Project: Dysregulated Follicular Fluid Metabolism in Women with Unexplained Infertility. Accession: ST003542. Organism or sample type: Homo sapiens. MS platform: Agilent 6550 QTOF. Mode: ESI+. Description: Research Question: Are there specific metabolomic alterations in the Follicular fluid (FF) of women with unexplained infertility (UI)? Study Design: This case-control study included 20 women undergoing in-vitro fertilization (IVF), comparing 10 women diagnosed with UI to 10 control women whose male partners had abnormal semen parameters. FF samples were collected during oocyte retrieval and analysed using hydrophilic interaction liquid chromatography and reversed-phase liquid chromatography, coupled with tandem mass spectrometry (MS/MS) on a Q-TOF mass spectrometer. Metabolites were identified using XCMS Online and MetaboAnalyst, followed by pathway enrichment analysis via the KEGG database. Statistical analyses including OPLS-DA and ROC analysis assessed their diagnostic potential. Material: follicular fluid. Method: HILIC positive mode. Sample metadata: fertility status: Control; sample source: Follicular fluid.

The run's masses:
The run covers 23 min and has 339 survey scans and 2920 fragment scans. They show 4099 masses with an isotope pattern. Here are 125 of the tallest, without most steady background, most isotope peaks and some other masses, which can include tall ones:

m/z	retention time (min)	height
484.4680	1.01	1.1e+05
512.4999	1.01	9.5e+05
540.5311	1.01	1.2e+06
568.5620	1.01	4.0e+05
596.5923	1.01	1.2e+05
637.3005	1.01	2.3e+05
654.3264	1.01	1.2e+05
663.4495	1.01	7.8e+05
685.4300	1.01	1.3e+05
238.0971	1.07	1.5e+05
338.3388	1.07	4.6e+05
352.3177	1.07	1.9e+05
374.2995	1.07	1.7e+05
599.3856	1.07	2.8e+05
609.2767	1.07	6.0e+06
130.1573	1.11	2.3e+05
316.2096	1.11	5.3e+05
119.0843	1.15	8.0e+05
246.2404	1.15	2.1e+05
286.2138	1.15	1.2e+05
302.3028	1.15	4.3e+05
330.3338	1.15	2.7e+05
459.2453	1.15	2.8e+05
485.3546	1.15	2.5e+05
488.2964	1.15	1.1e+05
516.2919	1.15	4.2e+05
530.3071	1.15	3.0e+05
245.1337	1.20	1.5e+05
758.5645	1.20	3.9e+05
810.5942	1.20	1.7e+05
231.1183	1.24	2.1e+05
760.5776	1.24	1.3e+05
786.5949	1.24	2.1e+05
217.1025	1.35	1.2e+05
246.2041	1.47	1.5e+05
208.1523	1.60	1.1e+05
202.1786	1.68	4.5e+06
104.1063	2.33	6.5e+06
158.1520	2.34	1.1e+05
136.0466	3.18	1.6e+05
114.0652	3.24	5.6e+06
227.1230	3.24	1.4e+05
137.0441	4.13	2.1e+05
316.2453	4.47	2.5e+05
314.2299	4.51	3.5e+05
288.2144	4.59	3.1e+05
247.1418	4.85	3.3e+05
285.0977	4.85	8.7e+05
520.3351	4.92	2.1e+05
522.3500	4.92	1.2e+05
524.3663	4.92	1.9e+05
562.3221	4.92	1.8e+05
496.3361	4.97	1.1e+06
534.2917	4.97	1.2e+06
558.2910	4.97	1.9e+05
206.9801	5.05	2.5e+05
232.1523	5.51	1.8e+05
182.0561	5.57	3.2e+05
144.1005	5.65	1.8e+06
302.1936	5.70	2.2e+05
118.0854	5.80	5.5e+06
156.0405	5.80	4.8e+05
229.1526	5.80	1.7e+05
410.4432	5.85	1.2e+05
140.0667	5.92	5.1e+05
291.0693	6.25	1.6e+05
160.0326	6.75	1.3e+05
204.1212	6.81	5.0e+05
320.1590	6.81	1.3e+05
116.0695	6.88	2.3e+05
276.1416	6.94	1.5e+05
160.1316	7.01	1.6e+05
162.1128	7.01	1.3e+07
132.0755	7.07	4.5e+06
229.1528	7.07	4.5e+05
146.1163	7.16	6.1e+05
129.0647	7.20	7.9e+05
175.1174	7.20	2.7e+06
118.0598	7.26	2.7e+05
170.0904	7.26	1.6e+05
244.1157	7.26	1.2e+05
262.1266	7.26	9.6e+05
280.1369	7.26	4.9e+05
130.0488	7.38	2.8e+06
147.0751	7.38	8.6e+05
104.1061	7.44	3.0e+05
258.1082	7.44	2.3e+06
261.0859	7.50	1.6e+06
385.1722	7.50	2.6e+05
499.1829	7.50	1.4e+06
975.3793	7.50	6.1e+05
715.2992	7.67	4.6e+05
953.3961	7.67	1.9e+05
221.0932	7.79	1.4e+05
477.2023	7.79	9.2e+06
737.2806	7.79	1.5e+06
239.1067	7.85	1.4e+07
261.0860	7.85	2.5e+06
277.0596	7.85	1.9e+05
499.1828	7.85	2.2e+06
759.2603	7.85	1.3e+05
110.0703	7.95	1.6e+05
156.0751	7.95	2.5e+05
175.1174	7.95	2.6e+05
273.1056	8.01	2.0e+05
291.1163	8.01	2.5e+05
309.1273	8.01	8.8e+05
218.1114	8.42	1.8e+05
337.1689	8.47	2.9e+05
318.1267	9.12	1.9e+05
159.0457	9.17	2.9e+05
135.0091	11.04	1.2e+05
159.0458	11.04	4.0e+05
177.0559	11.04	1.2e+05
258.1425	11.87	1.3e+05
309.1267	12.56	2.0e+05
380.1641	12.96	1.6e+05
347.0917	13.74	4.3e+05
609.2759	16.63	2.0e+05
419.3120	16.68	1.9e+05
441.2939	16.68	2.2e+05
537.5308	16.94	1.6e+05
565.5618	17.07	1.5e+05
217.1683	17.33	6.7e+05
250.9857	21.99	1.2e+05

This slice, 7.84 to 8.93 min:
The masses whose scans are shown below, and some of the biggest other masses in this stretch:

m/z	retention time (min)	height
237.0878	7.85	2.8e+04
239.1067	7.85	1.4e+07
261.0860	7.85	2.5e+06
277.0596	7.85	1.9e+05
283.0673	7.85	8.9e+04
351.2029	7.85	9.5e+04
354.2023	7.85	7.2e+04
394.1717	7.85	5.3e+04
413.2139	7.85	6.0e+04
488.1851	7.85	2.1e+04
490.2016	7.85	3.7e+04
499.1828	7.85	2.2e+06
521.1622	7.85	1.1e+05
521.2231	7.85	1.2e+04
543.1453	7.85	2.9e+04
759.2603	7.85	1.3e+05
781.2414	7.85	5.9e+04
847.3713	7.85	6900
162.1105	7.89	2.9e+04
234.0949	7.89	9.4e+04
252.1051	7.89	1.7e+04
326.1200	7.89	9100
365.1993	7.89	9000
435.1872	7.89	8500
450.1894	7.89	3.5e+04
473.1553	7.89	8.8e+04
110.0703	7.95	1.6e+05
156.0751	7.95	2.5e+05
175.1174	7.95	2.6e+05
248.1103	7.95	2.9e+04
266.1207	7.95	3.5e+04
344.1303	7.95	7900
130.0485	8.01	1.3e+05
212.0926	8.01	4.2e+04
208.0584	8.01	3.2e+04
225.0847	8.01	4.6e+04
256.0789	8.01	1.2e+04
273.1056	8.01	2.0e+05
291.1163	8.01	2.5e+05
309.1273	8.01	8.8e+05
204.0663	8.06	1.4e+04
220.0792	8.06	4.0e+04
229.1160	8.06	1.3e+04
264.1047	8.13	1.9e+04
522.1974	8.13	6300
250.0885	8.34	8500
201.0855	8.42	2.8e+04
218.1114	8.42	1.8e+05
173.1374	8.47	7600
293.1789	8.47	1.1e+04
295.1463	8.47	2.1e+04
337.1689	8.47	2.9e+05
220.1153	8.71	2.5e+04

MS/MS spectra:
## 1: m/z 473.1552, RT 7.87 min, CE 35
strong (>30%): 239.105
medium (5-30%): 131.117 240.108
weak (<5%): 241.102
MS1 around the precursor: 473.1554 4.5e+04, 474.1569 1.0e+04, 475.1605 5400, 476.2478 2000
Ranked ion formulas (unconfirmed): C16H29N2O14+, score 0.16; C20H29N2O9S+, score 0.15. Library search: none.

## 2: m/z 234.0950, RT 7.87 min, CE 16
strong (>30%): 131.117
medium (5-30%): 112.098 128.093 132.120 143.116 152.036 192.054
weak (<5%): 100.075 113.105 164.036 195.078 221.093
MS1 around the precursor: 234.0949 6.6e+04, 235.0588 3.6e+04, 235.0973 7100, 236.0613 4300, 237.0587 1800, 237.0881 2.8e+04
Best ion formula, uncertain: C9H16NO6+. This ion alone may not settle the call. Much of the strong signal is not assigned to this ion.

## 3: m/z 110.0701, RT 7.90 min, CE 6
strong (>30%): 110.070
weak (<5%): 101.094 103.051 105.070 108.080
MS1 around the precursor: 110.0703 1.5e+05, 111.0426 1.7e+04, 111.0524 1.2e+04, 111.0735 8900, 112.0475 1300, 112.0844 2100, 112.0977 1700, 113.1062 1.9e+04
Best ion formula, uncertain: C5H8N3+. May be an in-source fragment.

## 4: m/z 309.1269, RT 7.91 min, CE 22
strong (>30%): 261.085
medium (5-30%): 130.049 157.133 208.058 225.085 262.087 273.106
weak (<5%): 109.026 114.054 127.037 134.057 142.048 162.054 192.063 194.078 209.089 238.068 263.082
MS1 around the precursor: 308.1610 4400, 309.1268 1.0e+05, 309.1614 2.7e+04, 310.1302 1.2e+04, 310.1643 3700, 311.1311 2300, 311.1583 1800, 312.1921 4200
The ion is C11H21N2O8+.

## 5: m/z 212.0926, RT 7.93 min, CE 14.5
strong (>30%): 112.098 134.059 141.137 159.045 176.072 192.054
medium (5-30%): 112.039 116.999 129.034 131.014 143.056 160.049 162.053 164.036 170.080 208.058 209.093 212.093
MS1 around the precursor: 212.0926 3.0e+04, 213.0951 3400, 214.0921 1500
Neutral losses: 2 H2O to 176.072. No confident formula. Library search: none.

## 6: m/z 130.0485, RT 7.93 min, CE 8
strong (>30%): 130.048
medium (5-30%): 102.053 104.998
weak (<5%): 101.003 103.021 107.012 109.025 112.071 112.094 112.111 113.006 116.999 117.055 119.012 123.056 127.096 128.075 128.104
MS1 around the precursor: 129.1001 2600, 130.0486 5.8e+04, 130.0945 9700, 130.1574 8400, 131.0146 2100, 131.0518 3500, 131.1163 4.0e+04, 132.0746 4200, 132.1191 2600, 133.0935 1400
Best ion formula, uncertain: C5H8NO3+. May be an in-source fragment.

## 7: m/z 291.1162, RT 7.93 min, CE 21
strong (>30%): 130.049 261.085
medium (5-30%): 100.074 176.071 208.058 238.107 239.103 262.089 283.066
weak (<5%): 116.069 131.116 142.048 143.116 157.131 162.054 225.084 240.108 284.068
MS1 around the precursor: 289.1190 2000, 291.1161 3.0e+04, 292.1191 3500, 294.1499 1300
The ion is C11H19N2O7+. This ion alone may not settle the call.

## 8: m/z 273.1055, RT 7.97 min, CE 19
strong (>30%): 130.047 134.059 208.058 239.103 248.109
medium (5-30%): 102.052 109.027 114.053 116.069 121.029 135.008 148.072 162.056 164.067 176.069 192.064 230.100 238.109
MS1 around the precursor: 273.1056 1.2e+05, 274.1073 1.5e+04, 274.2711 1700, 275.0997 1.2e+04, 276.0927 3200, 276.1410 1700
Best ion formula, uncertain: C11H17N2O6+. This ion alone may not settle the call.

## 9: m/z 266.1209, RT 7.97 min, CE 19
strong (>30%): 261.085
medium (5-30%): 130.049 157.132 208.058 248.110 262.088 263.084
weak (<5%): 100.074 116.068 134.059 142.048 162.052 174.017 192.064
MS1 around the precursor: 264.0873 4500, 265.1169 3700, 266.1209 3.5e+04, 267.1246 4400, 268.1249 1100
Best ion formula, uncertain: C10H20NO7+. This scan alone may not settle the call. Much of the strong signal is not assigned to this ion.

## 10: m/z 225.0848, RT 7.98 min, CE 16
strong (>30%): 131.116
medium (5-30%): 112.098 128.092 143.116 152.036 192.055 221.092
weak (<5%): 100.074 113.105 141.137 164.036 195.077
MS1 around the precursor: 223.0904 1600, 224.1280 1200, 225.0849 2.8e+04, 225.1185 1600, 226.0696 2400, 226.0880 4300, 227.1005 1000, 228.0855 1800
Best ion formula, uncertain: C10H13N2O4+. This scan alone may not settle the call. Much of the strong signal is not assigned to this ion.

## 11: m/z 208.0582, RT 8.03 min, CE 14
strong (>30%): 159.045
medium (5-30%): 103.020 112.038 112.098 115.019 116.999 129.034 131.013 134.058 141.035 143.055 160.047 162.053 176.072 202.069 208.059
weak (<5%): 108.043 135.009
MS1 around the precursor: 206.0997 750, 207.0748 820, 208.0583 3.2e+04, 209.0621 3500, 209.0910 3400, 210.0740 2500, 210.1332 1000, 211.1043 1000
Appears at about the same time as scan 4, which has this ion among its fragments, so it may be a piece formed before the scan. From this scan alone: Best ion formula, uncertain: C10H10NO4+. The call may need more than this one scan.

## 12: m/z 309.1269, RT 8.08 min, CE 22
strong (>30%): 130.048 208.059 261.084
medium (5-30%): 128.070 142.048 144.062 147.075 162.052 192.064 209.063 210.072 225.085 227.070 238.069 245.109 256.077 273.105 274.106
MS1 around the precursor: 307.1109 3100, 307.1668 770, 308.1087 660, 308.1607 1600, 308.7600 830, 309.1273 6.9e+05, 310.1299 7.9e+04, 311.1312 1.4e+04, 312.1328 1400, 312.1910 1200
C11H21N2O8+; most likely C11H20N2O8 as [M+H]+. No structure assigned. Estimated probability 0.90.
Assigned peaks:
  128.070 C6H10NO2+
  130.048 C5H8NO3+
  142.048 C6H8NO3+
  147.075 C5H11N2O3+
  192.064 C10H10NO3+
  208.059 C10H10NO4+
  225.085 C10H13N2O4+
  238.069 C11H12NO5+
  273.105 C11H17N2O6+
Candidates for C11H20N2O8 [M+H]+, with the chance of each:
  NC(=O)CCC(NCC(=O)C(O)C(O)C(O)CO)C(=O)O, p=0.41
  not listed, p=0.59

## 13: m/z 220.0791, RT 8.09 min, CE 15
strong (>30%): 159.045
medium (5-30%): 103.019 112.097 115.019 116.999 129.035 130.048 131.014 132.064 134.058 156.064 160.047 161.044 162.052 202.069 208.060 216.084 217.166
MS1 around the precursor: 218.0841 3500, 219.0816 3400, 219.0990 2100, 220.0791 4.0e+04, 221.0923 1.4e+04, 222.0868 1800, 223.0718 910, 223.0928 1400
Small ions: 132.064 C5H10NO3+, 130.048 C5H8NO3+. No confident formula. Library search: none.

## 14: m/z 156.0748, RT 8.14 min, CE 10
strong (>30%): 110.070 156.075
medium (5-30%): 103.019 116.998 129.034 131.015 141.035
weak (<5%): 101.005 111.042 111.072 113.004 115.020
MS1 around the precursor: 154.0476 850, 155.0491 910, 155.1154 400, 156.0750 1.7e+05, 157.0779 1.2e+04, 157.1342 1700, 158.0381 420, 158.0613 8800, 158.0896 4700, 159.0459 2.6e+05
C6H9N3O2, seen as [M+H]+; assigned to histidine, NC(Cc1c[nH]cn1)C(=O)O. Estimated probability 0.93.
Assigned peaks:
  110.070 C5H8N3+ histidine immonium
  156.075 C6H10N3O2+ precursor
Candidates for C6H9N3O2 [M+H]+, with the chance of each:
  histidine, NC(Cc1c[nH]cn1)C(=O)O, p=0.93
  not listed, p=0.07

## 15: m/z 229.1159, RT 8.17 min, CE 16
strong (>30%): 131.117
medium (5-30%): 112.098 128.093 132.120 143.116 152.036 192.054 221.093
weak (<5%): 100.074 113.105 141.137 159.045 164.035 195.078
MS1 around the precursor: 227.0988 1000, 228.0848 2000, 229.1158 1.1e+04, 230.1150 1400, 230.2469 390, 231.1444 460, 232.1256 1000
Ranked ion formulas (unconfirmed): C10H17N2O4+, score 0.18. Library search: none.

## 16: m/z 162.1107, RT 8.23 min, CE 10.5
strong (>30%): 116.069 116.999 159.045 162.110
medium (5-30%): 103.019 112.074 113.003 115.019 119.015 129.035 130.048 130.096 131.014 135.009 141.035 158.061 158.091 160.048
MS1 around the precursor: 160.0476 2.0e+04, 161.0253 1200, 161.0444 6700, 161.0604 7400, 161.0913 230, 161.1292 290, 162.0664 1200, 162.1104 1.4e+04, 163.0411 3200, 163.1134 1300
Best ion formula, uncertain: C7H16NO3+. The call may need more than this one scan. Much of the strong signal is not assigned to this ion.

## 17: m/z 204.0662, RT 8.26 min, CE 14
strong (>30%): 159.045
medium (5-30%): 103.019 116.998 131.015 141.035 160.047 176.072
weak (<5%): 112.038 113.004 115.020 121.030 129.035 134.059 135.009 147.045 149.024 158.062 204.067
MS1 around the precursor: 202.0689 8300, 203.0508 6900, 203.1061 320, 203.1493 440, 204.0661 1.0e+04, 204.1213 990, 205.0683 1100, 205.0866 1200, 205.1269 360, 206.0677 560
Neutral losses: CO to 176.072, CH3NO to 159.045. Ranked ion formulas (unconfirmed): C8H14NO3S+, score 0.67. Under C8H14NO3S+: assigned product ions: 176.072 C7H14NO2S+, 159.045 C7H11O2S+, 141.035 C7H9OS+, 131.015 C5H7O2S+. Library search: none.

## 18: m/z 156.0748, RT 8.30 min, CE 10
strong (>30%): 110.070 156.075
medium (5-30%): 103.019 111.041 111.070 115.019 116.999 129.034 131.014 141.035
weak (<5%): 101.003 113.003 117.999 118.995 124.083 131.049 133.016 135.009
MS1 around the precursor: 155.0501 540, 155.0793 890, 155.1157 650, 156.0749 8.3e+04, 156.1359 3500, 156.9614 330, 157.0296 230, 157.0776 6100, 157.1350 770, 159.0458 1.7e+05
C6H9N3O2, seen as [M+H]+; assigned to histidine, NC(Cc1c[nH]cn1)C(=O)O. Estimated probability 0.92.
Assigned peaks:
  110.070 C5H8N3+ histidine immonium
  156.075 C6H10N3O2+ precursor
Candidates for C6H9N3O2 [M+H]+, with the chance of each:
  histidine, NC(Cc1c[nH]cn1)C(=O)O, p=0.92
  not listed, p=0.08

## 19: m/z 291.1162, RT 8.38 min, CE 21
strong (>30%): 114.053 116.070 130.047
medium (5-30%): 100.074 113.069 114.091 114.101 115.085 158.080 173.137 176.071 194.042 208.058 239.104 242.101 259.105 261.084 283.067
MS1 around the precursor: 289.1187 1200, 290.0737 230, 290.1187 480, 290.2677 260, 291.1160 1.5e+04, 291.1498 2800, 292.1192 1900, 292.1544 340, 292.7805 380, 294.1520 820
Best ion formula, uncertain: C11H19N2O7+. This scan alone may not settle the call.

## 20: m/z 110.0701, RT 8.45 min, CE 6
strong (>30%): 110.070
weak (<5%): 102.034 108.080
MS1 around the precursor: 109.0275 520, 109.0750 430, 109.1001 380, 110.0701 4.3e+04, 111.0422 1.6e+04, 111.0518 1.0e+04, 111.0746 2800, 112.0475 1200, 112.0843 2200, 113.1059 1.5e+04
This mass peaks at the same time as that of scan 14, whose fragments include this mass, so it may be a piece formed before the scan. From this scan alone: The ion is C5H8N3+. May be an in-source fragment.

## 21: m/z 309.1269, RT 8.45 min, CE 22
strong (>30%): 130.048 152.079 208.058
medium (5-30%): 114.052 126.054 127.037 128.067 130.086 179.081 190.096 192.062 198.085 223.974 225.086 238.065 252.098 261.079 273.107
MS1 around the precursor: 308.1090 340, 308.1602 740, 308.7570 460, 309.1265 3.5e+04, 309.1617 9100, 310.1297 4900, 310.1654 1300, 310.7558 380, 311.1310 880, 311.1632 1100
The ion is C11H21N2O8+. This scan alone may not settle the call.

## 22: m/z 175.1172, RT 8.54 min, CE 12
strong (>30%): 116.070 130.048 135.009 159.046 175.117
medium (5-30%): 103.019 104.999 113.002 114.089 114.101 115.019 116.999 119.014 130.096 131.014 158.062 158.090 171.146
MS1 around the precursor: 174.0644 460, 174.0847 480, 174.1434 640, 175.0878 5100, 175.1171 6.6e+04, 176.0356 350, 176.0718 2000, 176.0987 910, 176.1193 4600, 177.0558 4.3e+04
Best ion formula, uncertain: C6H15N4O2+. Much of the strong signal is not assigned to this ion.

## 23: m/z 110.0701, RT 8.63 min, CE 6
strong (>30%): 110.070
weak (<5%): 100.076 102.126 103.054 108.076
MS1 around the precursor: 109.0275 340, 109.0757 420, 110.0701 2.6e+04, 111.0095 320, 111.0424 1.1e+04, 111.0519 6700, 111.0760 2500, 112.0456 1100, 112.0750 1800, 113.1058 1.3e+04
This mass peaks at the same time as that of scan 14, whose fragments include this mass, so it may be a piece formed before the scan. From this scan alone: Best ion formula, uncertain: C5H8N3+. May be an in-source fragment.

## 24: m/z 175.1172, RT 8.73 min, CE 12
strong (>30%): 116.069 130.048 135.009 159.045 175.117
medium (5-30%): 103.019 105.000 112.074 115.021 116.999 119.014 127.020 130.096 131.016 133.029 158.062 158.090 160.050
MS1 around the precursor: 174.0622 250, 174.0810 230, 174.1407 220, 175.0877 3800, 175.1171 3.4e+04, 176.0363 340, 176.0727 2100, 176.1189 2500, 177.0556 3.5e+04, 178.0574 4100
Best ion formula, uncertain: C6H15N4O2+. Much of the strong signal is not assigned to this ion.

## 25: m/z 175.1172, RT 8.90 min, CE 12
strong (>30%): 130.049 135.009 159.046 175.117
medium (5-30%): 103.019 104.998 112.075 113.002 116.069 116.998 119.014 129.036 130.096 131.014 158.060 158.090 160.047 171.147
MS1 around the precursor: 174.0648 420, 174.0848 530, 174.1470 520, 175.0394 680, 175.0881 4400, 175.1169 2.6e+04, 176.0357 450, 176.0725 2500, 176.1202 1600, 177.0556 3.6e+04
Best ion formula, uncertain: C6H15N4O2+. Much of the strong signal is not assigned to this ion.

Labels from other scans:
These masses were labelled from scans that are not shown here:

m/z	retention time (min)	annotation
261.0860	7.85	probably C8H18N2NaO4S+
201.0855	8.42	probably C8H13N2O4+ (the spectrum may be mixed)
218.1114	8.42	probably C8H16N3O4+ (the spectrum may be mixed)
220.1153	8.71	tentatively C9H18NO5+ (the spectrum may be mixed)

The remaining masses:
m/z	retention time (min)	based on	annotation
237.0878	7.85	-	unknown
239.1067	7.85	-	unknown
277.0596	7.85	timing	probably [M+K]+ of the molecule that gives 261.0860 (C8H18N2O4S)
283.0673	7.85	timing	probably [M+2Na-H]+ of the molecule that gives 261.0860 (C8H18N2O4S)
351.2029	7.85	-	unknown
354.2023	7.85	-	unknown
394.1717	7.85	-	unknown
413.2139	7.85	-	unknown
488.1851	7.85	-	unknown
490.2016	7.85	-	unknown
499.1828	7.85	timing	probably [2M+Na]+ of the molecule that gives 261.0860 (C8H18N2O4S)
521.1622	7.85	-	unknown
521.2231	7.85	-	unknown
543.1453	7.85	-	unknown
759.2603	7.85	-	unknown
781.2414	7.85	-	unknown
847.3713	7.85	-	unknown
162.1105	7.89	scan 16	tentatively C7H16NO3+ (the spectrum may be mixed)
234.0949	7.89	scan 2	tentatively C9H16NO6+ (the spectrum may be mixed)
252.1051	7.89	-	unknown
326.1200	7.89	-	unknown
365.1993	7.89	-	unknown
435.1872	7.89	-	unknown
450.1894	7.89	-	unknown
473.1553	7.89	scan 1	unknown
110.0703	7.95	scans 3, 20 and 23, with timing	C5H8N3+, probably an in-source fragment of the molecule that gives 156.0751 (histidine)
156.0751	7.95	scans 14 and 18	histidine, C6H9N3O2 [M+H]+
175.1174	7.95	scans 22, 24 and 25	tentatively C6H15N4O2+ (the spectrum may be mixed)
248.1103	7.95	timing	probably an in-source fragment of the molecule that gives 266.1207 (tentatively C10H20NO7+)
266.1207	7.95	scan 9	tentatively C10H20NO7+ (the spectrum may be mixed)
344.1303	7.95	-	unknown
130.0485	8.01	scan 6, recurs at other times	tentatively C5H8NO3+ (perhaps background, or a peak's tail)
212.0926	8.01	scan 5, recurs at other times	unknown (perhaps background, or a peak's tail)
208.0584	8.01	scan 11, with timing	C10H10NO4+, probably an in-source fragment of the molecule that gives 309.1273 (C11H20N2O8)
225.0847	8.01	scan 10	tentatively C10H13N2O4+ (the spectrum may be mixed)
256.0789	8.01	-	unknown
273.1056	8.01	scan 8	tentatively C11H17N2O6+
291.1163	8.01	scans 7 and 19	probably C11H19N2O7+
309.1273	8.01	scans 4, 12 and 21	probably C11H20N2O8 [M+H]+
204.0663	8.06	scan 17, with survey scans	probably an isotope peak of 202.0689
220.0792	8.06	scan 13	unknown
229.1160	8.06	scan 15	unknown
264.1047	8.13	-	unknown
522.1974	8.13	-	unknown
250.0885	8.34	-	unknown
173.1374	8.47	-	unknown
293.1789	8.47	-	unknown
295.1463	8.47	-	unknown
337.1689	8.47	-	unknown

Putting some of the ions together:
- At 7.85 min, 4 masses probably come from one molecule, C8H18N2O4S: 261.0860 [M+Na]+, 277.0596 [M+K]+, 283.0673 [M+2Na-H]+ and 499.1828 [2M+Na]+.
- At 7.95 min, 2 masses probably come from one molecule, histidine (C6H9N3O2): 156.0751 [M+H]+ and 110.0703 fragment.
- At 8.01 min, 2 masses probably come from one molecule, C11H20N2O8: 309.1273 [M+H]+ and 208.0584 fragment.